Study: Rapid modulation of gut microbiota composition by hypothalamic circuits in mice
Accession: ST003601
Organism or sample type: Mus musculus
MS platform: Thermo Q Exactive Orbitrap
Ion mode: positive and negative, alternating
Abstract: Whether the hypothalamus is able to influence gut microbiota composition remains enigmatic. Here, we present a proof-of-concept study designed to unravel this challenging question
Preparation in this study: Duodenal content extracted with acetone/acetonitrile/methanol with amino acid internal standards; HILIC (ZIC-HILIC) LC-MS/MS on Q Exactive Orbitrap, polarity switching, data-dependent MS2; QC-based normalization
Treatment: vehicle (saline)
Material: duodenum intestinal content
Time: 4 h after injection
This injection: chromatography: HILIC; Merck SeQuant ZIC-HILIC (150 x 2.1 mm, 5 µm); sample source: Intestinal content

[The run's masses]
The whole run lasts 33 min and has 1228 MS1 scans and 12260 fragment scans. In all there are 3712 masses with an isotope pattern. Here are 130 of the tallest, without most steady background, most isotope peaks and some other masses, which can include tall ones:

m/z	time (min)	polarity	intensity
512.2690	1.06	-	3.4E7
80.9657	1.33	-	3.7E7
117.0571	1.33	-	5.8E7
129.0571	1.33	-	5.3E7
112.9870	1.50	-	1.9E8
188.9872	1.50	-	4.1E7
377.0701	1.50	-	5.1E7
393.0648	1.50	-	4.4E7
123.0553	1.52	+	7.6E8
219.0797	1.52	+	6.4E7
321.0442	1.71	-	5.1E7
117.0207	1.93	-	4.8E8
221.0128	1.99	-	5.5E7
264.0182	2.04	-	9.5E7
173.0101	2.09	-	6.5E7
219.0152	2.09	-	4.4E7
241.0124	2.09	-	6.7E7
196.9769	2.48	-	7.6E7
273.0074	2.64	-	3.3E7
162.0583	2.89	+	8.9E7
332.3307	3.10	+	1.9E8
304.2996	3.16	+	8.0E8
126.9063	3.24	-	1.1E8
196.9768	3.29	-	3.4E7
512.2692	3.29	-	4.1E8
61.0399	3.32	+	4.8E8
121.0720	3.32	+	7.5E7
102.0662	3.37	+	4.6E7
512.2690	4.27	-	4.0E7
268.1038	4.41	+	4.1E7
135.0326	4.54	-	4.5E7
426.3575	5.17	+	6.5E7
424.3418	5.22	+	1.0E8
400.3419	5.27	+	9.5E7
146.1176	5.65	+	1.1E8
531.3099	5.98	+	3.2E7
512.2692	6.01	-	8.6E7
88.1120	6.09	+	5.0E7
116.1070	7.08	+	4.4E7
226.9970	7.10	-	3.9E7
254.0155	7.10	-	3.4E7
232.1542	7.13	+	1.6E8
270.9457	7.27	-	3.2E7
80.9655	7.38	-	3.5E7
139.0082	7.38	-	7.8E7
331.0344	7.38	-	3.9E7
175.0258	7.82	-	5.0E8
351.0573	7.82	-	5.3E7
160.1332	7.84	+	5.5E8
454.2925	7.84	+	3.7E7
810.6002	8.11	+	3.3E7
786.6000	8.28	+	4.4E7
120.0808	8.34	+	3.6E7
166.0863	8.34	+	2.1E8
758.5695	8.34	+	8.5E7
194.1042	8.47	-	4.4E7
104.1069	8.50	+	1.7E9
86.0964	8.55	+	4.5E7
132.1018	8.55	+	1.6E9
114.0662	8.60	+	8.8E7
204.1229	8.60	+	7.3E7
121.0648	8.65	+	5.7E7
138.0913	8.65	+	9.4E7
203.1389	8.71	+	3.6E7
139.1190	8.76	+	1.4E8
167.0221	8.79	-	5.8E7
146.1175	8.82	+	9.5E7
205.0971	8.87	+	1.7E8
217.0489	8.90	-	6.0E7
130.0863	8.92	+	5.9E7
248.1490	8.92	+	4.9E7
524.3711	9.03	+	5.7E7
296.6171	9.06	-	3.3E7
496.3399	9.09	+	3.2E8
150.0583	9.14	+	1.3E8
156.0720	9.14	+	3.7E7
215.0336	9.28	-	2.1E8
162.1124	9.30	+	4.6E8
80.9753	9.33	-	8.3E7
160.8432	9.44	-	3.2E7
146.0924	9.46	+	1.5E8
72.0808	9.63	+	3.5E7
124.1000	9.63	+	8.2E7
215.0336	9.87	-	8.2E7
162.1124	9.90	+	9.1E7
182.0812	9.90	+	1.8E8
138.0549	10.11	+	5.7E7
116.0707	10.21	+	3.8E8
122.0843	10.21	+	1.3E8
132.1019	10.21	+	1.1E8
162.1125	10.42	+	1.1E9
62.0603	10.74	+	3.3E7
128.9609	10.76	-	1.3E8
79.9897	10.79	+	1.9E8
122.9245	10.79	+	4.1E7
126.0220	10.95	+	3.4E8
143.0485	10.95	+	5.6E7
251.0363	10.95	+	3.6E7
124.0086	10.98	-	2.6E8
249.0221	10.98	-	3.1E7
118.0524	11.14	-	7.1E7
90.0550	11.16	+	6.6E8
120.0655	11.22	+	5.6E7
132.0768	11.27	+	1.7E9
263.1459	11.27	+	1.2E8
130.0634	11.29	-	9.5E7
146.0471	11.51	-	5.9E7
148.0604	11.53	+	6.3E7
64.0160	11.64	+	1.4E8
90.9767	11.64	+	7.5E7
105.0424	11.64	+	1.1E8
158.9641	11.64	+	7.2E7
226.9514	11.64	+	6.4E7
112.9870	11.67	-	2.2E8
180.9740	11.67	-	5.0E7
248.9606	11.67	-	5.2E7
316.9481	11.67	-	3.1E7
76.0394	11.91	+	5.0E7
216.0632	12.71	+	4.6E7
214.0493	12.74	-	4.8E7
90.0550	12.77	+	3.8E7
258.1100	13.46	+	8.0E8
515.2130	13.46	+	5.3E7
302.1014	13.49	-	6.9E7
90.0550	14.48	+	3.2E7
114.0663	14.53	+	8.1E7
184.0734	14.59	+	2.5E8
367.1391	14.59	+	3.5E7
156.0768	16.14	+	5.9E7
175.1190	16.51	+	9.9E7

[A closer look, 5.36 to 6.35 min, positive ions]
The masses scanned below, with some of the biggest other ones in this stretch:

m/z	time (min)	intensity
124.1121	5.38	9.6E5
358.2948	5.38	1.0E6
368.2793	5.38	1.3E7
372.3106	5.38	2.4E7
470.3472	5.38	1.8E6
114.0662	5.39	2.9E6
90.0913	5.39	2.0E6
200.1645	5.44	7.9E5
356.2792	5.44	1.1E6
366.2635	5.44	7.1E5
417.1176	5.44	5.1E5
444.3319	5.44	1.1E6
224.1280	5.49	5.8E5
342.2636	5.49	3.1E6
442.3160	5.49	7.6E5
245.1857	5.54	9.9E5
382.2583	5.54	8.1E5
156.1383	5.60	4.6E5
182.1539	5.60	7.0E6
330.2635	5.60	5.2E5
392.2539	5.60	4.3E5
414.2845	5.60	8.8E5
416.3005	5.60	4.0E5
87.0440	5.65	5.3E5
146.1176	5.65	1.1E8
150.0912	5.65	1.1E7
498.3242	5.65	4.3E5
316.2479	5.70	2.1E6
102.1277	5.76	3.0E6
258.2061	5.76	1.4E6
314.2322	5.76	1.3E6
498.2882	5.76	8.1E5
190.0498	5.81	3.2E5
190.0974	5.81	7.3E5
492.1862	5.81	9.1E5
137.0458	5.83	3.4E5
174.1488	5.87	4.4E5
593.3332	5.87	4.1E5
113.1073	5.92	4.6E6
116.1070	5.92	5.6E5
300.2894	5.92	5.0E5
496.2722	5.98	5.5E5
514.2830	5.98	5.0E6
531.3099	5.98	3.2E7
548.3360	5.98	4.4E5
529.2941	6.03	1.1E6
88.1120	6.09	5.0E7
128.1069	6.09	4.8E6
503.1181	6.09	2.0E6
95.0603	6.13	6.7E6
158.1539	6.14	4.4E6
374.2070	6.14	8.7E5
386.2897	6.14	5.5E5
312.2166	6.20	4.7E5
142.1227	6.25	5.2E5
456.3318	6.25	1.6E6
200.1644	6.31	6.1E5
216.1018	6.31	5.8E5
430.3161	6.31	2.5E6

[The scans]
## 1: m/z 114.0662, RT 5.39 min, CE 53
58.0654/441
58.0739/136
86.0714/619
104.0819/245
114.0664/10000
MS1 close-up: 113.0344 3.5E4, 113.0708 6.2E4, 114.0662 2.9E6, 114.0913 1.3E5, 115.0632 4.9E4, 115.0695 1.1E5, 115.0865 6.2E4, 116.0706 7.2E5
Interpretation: Ion C4H8N3O+, likely [M+H]+ of C4H7N3O; structure open. Confidence 0.94.
Structure candidates for C4H7N3O [M+H]+, most likely first:
- Creatinine, CN1CC(=O)NC1=N 27%
- not listed 73%
Peaks:
- 58.0654 = C3H8N+ (loss of CN2O)
- 86.0714 = C3H8N3+ (loss of CO)
- 114.0664 = precursor

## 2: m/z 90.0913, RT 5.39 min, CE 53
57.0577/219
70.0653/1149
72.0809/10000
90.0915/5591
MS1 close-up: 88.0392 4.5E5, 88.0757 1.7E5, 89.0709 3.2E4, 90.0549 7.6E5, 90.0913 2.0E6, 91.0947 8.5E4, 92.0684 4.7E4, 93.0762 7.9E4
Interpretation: Composition C4H12NO+; not identified further. Confidence 1.00. Likely class: Organonitrogen compounds. Possibly formed in the source.
Peaks:
- 72.0809 = C4H10N+ (loss of H2O)
- 90.0915 = precursor

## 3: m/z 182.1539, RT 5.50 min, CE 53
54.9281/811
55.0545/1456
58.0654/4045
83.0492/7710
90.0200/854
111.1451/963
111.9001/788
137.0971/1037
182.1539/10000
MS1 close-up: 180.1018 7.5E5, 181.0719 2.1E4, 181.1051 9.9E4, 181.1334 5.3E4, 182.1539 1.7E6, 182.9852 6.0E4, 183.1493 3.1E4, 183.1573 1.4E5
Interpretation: Composition C11H20NO+; not identified further. Confidence 0.99.
Structure candidates for C11H20NO [M]+, most likely first:
- CC(C)=CC(=O)C1CCC[N+]1(C)C (in silico) 10%
- not listed 90%
Peaks:
- 55.0545 = C4H7+
- 58.0654 = C3H8N+
- 83.0492 = C5H7O+ (loss of C6H13N)
- 137.0971 = C9H13O+ (loss of C2H7N)
- 182.1539 = precursor

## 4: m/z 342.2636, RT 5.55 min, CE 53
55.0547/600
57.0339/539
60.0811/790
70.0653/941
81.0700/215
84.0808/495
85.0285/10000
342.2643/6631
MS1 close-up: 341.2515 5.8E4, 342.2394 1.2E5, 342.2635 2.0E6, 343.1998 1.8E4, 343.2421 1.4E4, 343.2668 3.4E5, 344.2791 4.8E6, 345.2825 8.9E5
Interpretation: Lipid: CAR 12:1 (C19H35NO4, [M+H]+).
Peaks:
- 55.0547 = C4H7+
- 57.0339 = C3H5O+
- 60.0811 = C3H10N+
- 70.0653 = C4H8N+
- 84.0808 = C5H10N+
- 85.0285 = C4H5O2+
- 342.2643 = precursor

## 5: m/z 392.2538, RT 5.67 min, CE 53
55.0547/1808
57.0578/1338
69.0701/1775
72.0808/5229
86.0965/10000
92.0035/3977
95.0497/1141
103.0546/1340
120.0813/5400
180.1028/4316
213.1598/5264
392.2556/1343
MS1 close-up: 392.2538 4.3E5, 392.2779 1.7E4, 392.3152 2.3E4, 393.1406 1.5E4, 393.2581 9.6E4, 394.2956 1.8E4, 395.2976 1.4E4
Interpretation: Ion C21H34N3O4+, likely [M+H]+ of C21H33N3O4; structure open. Confidence 0.72.
Structure candidates for C21H33N3O4 [M+H]+, most likely first:
- Leu-Leu-Phe, CC(C)CC(N)C(=O)NC(CC(C)C)C(=O)NC(Cc1ccccc1)C(=O)O 11%
- Leu-Phe-Leu, CC(C)CC(N)C(=O)NC(Cc1ccccc1)C(=O)NC(CC(C)C)C(=O)O 6%
- not listed 83%
Peaks:
- 55.0547 = C4H7+
- 69.0701 = C5H9+
- 72.0808 = C4H10N+
- 86.0965 = C5H12N+
- 95.0497 = C6H7O+
- 103.0546 = C8H7+
- 120.0813 = C8H10N+
- 180.1028 = C10H14NO2+
- 213.1598 = C11H21N2O2+
- 392.2556 = precursor

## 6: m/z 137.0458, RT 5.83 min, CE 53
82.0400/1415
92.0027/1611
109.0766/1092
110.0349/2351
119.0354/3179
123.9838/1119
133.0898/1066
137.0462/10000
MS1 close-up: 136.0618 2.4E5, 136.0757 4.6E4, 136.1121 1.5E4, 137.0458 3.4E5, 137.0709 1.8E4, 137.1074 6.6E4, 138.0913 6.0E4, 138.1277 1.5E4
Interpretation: Ion C5H5N4O+, likely [M+H]+ of C5H4N4O; structure open. Confidence 0.97.
Structure candidates for C5H4N4O [M+H]+, most likely first:
- Hypoxanthine, Oc1ncnc2nc[nH]c12 33%
- Allopurinol, Oc1ncnc2n[nH]cc12 11%
- not listed 56%
Peaks:
- 82.0400 = C3H4N3+ (loss of C2HNO)
- 110.0349 = C4H4N3O+ (loss of HCN)
- 119.0354 = C5H3N4+ (loss of H2O)
- 137.0462 = precursor

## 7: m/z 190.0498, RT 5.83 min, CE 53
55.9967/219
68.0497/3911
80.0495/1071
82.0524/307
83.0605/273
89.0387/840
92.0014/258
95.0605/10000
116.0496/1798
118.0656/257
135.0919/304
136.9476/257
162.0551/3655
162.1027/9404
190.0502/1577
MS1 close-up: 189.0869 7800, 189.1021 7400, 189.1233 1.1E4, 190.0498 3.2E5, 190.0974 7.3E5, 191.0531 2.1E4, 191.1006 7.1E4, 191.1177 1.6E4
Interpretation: Ion C10H8NO3+, likely [M+H]+ of C10H7NO3; structure open. Some main peaks are unassigned, so the spectrum may be mixed. The spectrum may be mixed.

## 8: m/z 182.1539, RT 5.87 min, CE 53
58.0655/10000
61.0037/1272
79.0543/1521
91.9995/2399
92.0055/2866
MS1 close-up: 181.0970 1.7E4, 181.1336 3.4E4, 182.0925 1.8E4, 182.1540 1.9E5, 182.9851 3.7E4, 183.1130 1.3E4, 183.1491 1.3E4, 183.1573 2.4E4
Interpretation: Composition C11H20NO+; not identified further. Confidence 0.99.
Peaks:
- 58.0655 = C3H8N+
- 79.0543 = C6H7+

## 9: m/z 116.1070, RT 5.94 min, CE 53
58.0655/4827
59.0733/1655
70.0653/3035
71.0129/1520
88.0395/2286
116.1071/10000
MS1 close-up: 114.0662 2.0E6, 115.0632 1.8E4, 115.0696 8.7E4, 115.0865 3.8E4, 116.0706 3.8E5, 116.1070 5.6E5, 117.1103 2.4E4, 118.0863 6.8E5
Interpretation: Composition C6H14NO+; not identified further. Confidence 1.00.
Peaks:
- 58.0655 = C3H8N+ (loss of C3H6O)
- 70.0653 = C4H8N+ (loss of C2H6O)
- 116.1071 = precursor

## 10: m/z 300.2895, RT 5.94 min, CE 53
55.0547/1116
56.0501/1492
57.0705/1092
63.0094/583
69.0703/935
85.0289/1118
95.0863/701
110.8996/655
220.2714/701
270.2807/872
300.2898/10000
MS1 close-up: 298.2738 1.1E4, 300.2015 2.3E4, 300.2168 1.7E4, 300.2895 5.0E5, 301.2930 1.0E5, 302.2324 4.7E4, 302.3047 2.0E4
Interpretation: A weak lead: SPB 18:1;O2, C18H37NO2, [M+H]+. Confidence 0.54.
Peaks:
- 55.0547 = C4H7+
- 56.0501 = C3H6N+
- 57.0705 = C4H9+
- 69.0703 = C5H9+
- 85.0289 = C4H5O2+
- 95.0863 = C7H11+
- 300.2898 = precursor

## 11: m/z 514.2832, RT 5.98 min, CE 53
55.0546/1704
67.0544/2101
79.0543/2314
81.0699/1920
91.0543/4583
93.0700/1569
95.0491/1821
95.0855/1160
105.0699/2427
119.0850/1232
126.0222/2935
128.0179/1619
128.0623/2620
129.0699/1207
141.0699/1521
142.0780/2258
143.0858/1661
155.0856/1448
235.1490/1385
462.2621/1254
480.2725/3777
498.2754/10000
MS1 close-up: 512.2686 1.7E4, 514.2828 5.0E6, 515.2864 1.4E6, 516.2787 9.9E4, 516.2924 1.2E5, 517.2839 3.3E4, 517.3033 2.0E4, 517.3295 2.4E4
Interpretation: Tentative composition C26H44NO7S+. This scan alone may not settle the call. Confidence 0.75.
Peaks:
- 55.0546 = C4H7+
- 67.0544 = C5H7+
- 79.0543 = C6H7+
- 81.0699 = C6H9+
- 91.0543 = C7H7+
- 93.0700 = C7H9+
- 95.0491 = C6H7O+
- 95.0855 = C7H11+
- 105.0699 = C8H9+
- 119.0850 = C9H11+
- 126.0222 = C2H8NO3S+
- 128.0623 = C10H8+•
- 129.0699 = C10H9+
- 141.0699 = C11H9+
- 142.0780 = C11H10+•
- 143.0858 = C11H11+
- 155.0856 = C12H11+
- 235.1490 = C18H19+

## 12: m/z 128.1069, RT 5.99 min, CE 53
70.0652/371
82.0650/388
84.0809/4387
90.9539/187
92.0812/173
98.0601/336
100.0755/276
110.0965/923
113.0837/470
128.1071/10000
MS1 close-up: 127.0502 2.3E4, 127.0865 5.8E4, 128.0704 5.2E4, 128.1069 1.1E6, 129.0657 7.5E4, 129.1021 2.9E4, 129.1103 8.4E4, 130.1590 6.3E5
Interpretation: Composition C7H14NO+; not identified further. Confidence 0.99.
Peaks:
- 70.0652 = C4H8N+ (loss of C3H6O)
- 82.0650 = C5H8N+ (loss of C2H6O)
- 84.0809 = C5H10N+ (loss of C2H4O)
- 98.0601 = C5H8NO+ (loss of C2H6)
- 100.0755 = C5H10NO+ (loss of C2H4)
- 110.0965 = C7H12N+ (loss of H2O)
- 128.1071 = precursor

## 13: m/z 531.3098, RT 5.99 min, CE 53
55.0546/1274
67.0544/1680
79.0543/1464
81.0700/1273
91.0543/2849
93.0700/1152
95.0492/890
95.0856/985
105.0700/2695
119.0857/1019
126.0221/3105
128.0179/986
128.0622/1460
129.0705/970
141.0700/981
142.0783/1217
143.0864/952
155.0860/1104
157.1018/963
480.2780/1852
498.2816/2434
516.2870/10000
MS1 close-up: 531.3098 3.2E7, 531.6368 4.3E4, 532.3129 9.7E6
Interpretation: Tentative composition C26H47N2O7S+. Another ion of the same compound would help confirm this. Confidence 0.59.
Peaks:
- 55.0546 = C4H7+
- 67.0544 = C5H7+
- 79.0543 = C6H7+
- 81.0700 = C6H9+
- 91.0543 = C7H7+
- 93.0700 = C7H9+
- 95.0492 = C6H7O+
- 95.0856 = C7H11+
- 105.0700 = C8H9+
- 119.0857 = C9H11+
- 126.0221 = C2H8NO3S+
- 128.0622 = C10H8+•
- 129.0705 = C10H9+
- 141.0700 = C11H9+
- 142.0783 = C11H10+•
- 143.0864 = C11H11+
- 155.0860 = C12H11+
- 157.1018 = C12H13+
- 516.2870 = C25H44N2O7S+•

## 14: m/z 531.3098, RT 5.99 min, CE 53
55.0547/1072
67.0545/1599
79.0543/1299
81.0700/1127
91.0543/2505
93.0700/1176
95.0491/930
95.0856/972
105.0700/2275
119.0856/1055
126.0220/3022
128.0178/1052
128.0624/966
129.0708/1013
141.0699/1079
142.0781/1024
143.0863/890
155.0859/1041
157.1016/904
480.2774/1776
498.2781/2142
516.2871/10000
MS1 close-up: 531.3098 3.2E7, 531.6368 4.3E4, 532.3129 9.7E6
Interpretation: Tentative composition C26H47N2O7S+. Another ion of the same compound would help confirm this. Confidence 0.59.
Peaks:
- 55.0547 = C4H7+
- 67.0545 = C5H7+
- 79.0543 = C6H7+
- 81.0700 = C6H9+
- 91.0543 = C7H7+
- 93.0700 = C7H9+
- 95.0491 = C6H7O+
- 95.0856 = C7H11+
- 105.0700 = C8H9+
- 119.0856 = C9H11+
- 126.0220 = C2H8NO3S+
- 129.0708 = C10H9+
- 141.0699 = C11H9+
- 142.0781 = C11H10+•
- 143.0863 = C11H11+
- 155.0859 = C12H11+
- 157.1016 = C12H13+
- 516.2871 = C25H44N2O7S+•

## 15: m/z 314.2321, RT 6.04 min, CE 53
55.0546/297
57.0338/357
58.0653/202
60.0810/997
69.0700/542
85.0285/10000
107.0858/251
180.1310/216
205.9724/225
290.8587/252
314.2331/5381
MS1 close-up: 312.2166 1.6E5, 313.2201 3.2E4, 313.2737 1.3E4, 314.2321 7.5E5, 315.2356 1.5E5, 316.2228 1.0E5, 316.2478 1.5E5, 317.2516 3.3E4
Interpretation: Composition C17H32NO4+; not identified further. Confidence 1.00.
Peaks:
- 60.0810 = C3H10N+
- 69.0700 = C5H9+
- 85.0285 = C4H5O2+
- 314.2331 = precursor

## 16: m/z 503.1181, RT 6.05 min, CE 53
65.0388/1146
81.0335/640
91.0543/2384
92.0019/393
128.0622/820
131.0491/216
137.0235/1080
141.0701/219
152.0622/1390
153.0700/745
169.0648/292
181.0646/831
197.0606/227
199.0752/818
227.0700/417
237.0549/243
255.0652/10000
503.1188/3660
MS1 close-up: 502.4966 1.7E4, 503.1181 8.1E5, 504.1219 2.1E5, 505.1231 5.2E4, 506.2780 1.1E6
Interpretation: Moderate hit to Malonyldaidzin, O=C(O)CC(=O)OCC1OC(Oc2ccc3c(=O)c(-c4ccc(O)cc4)coc3c2)C(O)C(O)C1O; C24H22O12 as [M+H]+. The formula is firmer than the structure.
Peaks:
- 91.0543 = C7H7+
- 137.0235 = C7H5O3+
- 152.0622 = C12H8+•
- 153.0700 = C12H9+
- 181.0646 = C13H9O+
- 199.0752 = C13H11O2+
- 227.0700 = C14H11O3+
- 237.0549 = C15H9O3+
- 255.0652 = C15H11O4+
- 503.1188 = precursor

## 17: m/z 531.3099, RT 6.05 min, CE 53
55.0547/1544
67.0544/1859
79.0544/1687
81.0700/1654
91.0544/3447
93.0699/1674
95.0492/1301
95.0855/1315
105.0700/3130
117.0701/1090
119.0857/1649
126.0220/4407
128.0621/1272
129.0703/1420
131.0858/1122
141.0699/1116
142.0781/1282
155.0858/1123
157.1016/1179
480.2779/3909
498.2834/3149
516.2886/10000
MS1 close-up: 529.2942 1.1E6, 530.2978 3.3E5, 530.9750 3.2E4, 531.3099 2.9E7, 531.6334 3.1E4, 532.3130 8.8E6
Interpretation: Tentative composition C26H47N2O7S+. Another ion of the same compound would help confirm this. Confidence 0.69.
Peaks:
- 55.0547 = C4H7+
- 67.0544 = C5H7+
- 79.0544 = C6H7+
- 81.0700 = C6H9+
- 91.0544 = C7H7+
- 93.0699 = C7H9+
- 95.0492 = C6H7O+
- 95.0855 = C7H11+
- 105.0700 = C8H9+
- 117.0701 = C9H9+
- 119.0857 = C9H11+
- 126.0220 = C2H8NO3S+
- 128.0621 = C10H8+•
- 129.0703 = C10H9+
- 131.0858 = C10H11+
- 141.0699 = C11H9+
- 142.0781 = C11H10+•
- 155.0858 = C12H11+
- 157.1016 = C12H13+

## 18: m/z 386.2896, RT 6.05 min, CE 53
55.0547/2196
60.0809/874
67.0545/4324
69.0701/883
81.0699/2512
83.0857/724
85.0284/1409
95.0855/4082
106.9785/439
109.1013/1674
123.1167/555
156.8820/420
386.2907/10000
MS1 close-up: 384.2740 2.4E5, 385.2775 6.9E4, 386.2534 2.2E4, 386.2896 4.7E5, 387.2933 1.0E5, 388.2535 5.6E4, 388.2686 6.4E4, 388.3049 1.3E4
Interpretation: Composition C21H40NO5+; not identified further. Confidence 1.00.
Peaks:
- 55.0547 = C4H7+
- 60.0809 = C3H10N+
- 67.0545 = C5H7+
- 69.0701 = C5H9+
- 81.0699 = C6H9+
- 83.0857 = C6H11+
- 85.0284 = C4H5O2+
- 95.0855 = C7H11+
- 109.1013 = C8H13+
- 123.1167 = C9H15+
- 386.2907 = precursor

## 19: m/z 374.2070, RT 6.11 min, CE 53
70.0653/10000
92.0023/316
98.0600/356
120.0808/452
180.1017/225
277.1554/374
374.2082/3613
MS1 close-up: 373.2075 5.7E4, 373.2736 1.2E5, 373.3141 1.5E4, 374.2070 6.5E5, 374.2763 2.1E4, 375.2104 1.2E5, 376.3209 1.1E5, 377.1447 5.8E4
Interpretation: Formula candidates: C20H28N3O4+, score 0.83; C16H34NNaO5P+, score 0.17. The first would be C20H27N3O4 as [M+H]+. Under C20H28N3O4+: fragment formulas: 120.0808 C8H10N+, 70.0653 C4H8N+.

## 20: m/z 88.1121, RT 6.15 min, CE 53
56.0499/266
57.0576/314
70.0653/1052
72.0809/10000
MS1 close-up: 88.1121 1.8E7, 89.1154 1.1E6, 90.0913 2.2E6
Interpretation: Composition C5H14N+; not identified further. Confidence 0.99. Likely class: Organonitrogen compounds.
Structure candidates for C5H13N [M+H]+, most likely first:
- N,N-Dimethylisopropylamine, CC(C)N(C)C 7%
- N,N-dimethylpropan-1-amine, CCCN(C)C 4%
- not listed 89%
Peaks:
- 72.0809 = C4H10N+ (loss of CH4)

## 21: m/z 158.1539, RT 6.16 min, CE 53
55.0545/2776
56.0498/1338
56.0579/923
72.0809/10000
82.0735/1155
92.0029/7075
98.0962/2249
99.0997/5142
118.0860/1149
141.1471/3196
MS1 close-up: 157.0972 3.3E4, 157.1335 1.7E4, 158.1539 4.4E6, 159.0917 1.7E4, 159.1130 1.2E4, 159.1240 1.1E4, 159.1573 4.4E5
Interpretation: Ion C9H20NO+, likely [M+H]+ of C9H19NO; structure open. Some main peaks are unassigned, so the spectrum may be mixed.

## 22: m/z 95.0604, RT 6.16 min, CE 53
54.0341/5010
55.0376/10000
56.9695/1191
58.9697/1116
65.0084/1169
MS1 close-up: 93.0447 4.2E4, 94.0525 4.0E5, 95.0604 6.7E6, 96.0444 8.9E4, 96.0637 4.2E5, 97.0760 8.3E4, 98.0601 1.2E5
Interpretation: Tentative composition C5H7N2+. Some main peaks are unassigned, so the spectrum may be mixed.

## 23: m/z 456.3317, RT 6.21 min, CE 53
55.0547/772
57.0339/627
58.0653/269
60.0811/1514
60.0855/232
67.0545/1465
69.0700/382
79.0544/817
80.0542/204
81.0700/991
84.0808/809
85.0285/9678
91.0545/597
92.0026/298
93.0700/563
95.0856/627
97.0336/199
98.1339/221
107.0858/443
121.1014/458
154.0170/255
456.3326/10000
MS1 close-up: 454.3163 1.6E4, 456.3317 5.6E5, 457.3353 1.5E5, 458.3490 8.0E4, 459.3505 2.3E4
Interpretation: Fragments are those of a acylcarnitine. Mass fits CAR 18:2;O2, C25H45NO6, as [M+H]+.
Peaks:
- 55.0547 = C4H7+
- 57.0339 = C3H5O+
- 60.0811 = C3H10N+
- 67.0545 = C5H7+
- 79.0544 = C6H7+
- 81.0700 = C6H9+
- 84.0808 = C5H10N+
- 85.0285 = C4H5O2+
- 91.0545 = C7H7+
- 93.0700 = C7H9+
- 95.0856 = C7H11+
- 107.0858 = C8H11+
- 121.1014 = C9H13+
- 456.3326 = precursor

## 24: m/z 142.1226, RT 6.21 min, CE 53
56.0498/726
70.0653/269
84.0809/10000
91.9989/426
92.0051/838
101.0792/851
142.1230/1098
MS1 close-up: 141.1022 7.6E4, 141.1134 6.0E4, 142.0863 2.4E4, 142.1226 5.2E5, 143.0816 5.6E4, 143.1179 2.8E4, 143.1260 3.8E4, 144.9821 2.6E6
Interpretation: Ion C8H16NO+, likely [M+H]+ of C8H15NO; structure open. Confidence 0.96.
Structure candidates for C8H15NO [M+H]+, most likely first:
- Pelletierine, CC(=O)CC1CCCCN1 42%
- Hygrine, CC(=O)CC1CCCN1C 7%
- 3-prop-2-enoxypiperidine, C=CCOC1CCCNC1 5%
- not listed 46%
Peaks:
- 56.0498 = C3H6N+ (loss of C5H10O)
- 84.0809 = C5H10N+ (loss of C3H6O)
- 142.1230 = precursor

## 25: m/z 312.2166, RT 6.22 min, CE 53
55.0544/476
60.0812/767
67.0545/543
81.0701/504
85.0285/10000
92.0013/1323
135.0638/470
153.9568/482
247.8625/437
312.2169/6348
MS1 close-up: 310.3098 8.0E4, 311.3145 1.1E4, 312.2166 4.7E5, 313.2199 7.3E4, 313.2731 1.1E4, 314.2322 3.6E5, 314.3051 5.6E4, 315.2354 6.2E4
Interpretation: Composition C17H30NO4+; not identified further. Confidence 1.00.
Peaks:
- 55.0544 = C4H7+
- 60.0812 = C3H10N+
- 67.0545 = C5H7+
- 81.0701 = C6H9+
- 85.0285 = C4H5O2+
- 312.2169 = precursor

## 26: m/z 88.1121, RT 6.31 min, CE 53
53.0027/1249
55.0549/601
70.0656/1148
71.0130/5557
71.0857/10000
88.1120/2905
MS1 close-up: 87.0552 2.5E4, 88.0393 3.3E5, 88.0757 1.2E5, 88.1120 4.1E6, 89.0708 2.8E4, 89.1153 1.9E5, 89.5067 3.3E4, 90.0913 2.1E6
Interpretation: Composition C5H14N+; not identified further. Confidence 0.98. Likely class: Organonitrogen compounds. This scan alone may not settle the call.
Peaks:
- 71.0857 = C5H11+ (loss of NH3)
- 88.1120 = precursor

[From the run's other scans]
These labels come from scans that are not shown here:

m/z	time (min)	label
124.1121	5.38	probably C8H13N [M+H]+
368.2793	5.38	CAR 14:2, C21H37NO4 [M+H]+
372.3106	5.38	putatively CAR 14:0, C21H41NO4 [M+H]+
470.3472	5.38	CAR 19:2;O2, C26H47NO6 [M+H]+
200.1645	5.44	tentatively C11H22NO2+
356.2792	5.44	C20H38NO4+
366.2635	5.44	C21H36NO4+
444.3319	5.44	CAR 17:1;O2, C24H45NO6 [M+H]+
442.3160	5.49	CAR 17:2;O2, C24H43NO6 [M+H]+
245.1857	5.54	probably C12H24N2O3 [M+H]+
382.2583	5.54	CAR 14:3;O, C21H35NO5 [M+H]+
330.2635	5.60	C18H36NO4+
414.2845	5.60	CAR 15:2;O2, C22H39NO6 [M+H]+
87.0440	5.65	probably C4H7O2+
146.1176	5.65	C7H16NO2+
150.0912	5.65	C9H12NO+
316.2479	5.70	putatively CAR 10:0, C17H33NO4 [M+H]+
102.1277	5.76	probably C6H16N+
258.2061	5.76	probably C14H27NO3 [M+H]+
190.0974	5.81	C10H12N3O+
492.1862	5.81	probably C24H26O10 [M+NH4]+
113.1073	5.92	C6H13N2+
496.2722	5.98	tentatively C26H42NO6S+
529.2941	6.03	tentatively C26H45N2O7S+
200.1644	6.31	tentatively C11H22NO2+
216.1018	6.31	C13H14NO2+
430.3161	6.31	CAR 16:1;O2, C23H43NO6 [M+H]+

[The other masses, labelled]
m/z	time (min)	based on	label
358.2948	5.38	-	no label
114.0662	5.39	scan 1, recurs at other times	probably C4H7N3O [M+H]+ (perhaps background, or a peak's tail)
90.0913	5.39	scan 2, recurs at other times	C4H12NO+ (perhaps background, or a peak's tail)
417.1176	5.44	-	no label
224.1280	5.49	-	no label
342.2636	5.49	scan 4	CAR 12:1, C19H35NO4 [M+H]+
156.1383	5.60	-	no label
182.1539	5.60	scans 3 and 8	C11H20NO+
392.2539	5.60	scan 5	probably C21H33N3O4 [M+H]+
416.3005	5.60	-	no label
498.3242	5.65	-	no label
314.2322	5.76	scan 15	C17H32NO4+
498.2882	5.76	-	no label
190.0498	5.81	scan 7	probably C10H7NO3 [M+H]+ (the spectrum may be mixed)
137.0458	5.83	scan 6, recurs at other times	probably C5H4N4O [M+H]+ (perhaps background, or a peak's tail)
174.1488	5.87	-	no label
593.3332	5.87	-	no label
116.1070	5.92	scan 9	C6H14NO+
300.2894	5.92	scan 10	tentatively SPB 18:1;O2, C18H37NO2 [M+H]+
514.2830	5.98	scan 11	tentatively C26H44NO7S+
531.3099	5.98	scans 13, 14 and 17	tentatively C26H47N2O7S+
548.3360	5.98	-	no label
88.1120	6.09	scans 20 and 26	C5H14N+
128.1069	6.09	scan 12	C7H14NO+
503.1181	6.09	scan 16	tentatively Malonyldaidzin or an isomer, C24H22O12 [M+H]+
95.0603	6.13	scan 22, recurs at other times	tentatively C5H7N2+ (the spectrum may be mixed) (perhaps background, or a peak's tail)
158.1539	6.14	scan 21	probably C9H19NO [M+H]+ (the spectrum may be mixed)
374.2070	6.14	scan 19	no label
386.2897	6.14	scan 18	C21H40NO5+
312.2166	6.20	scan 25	C17H30NO4+
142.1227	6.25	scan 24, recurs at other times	probably C8H15NO [M+H]+ (perhaps background, or a peak's tail)
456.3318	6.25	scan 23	CAR 18:2;O2, C25H45NO6 [M+H]+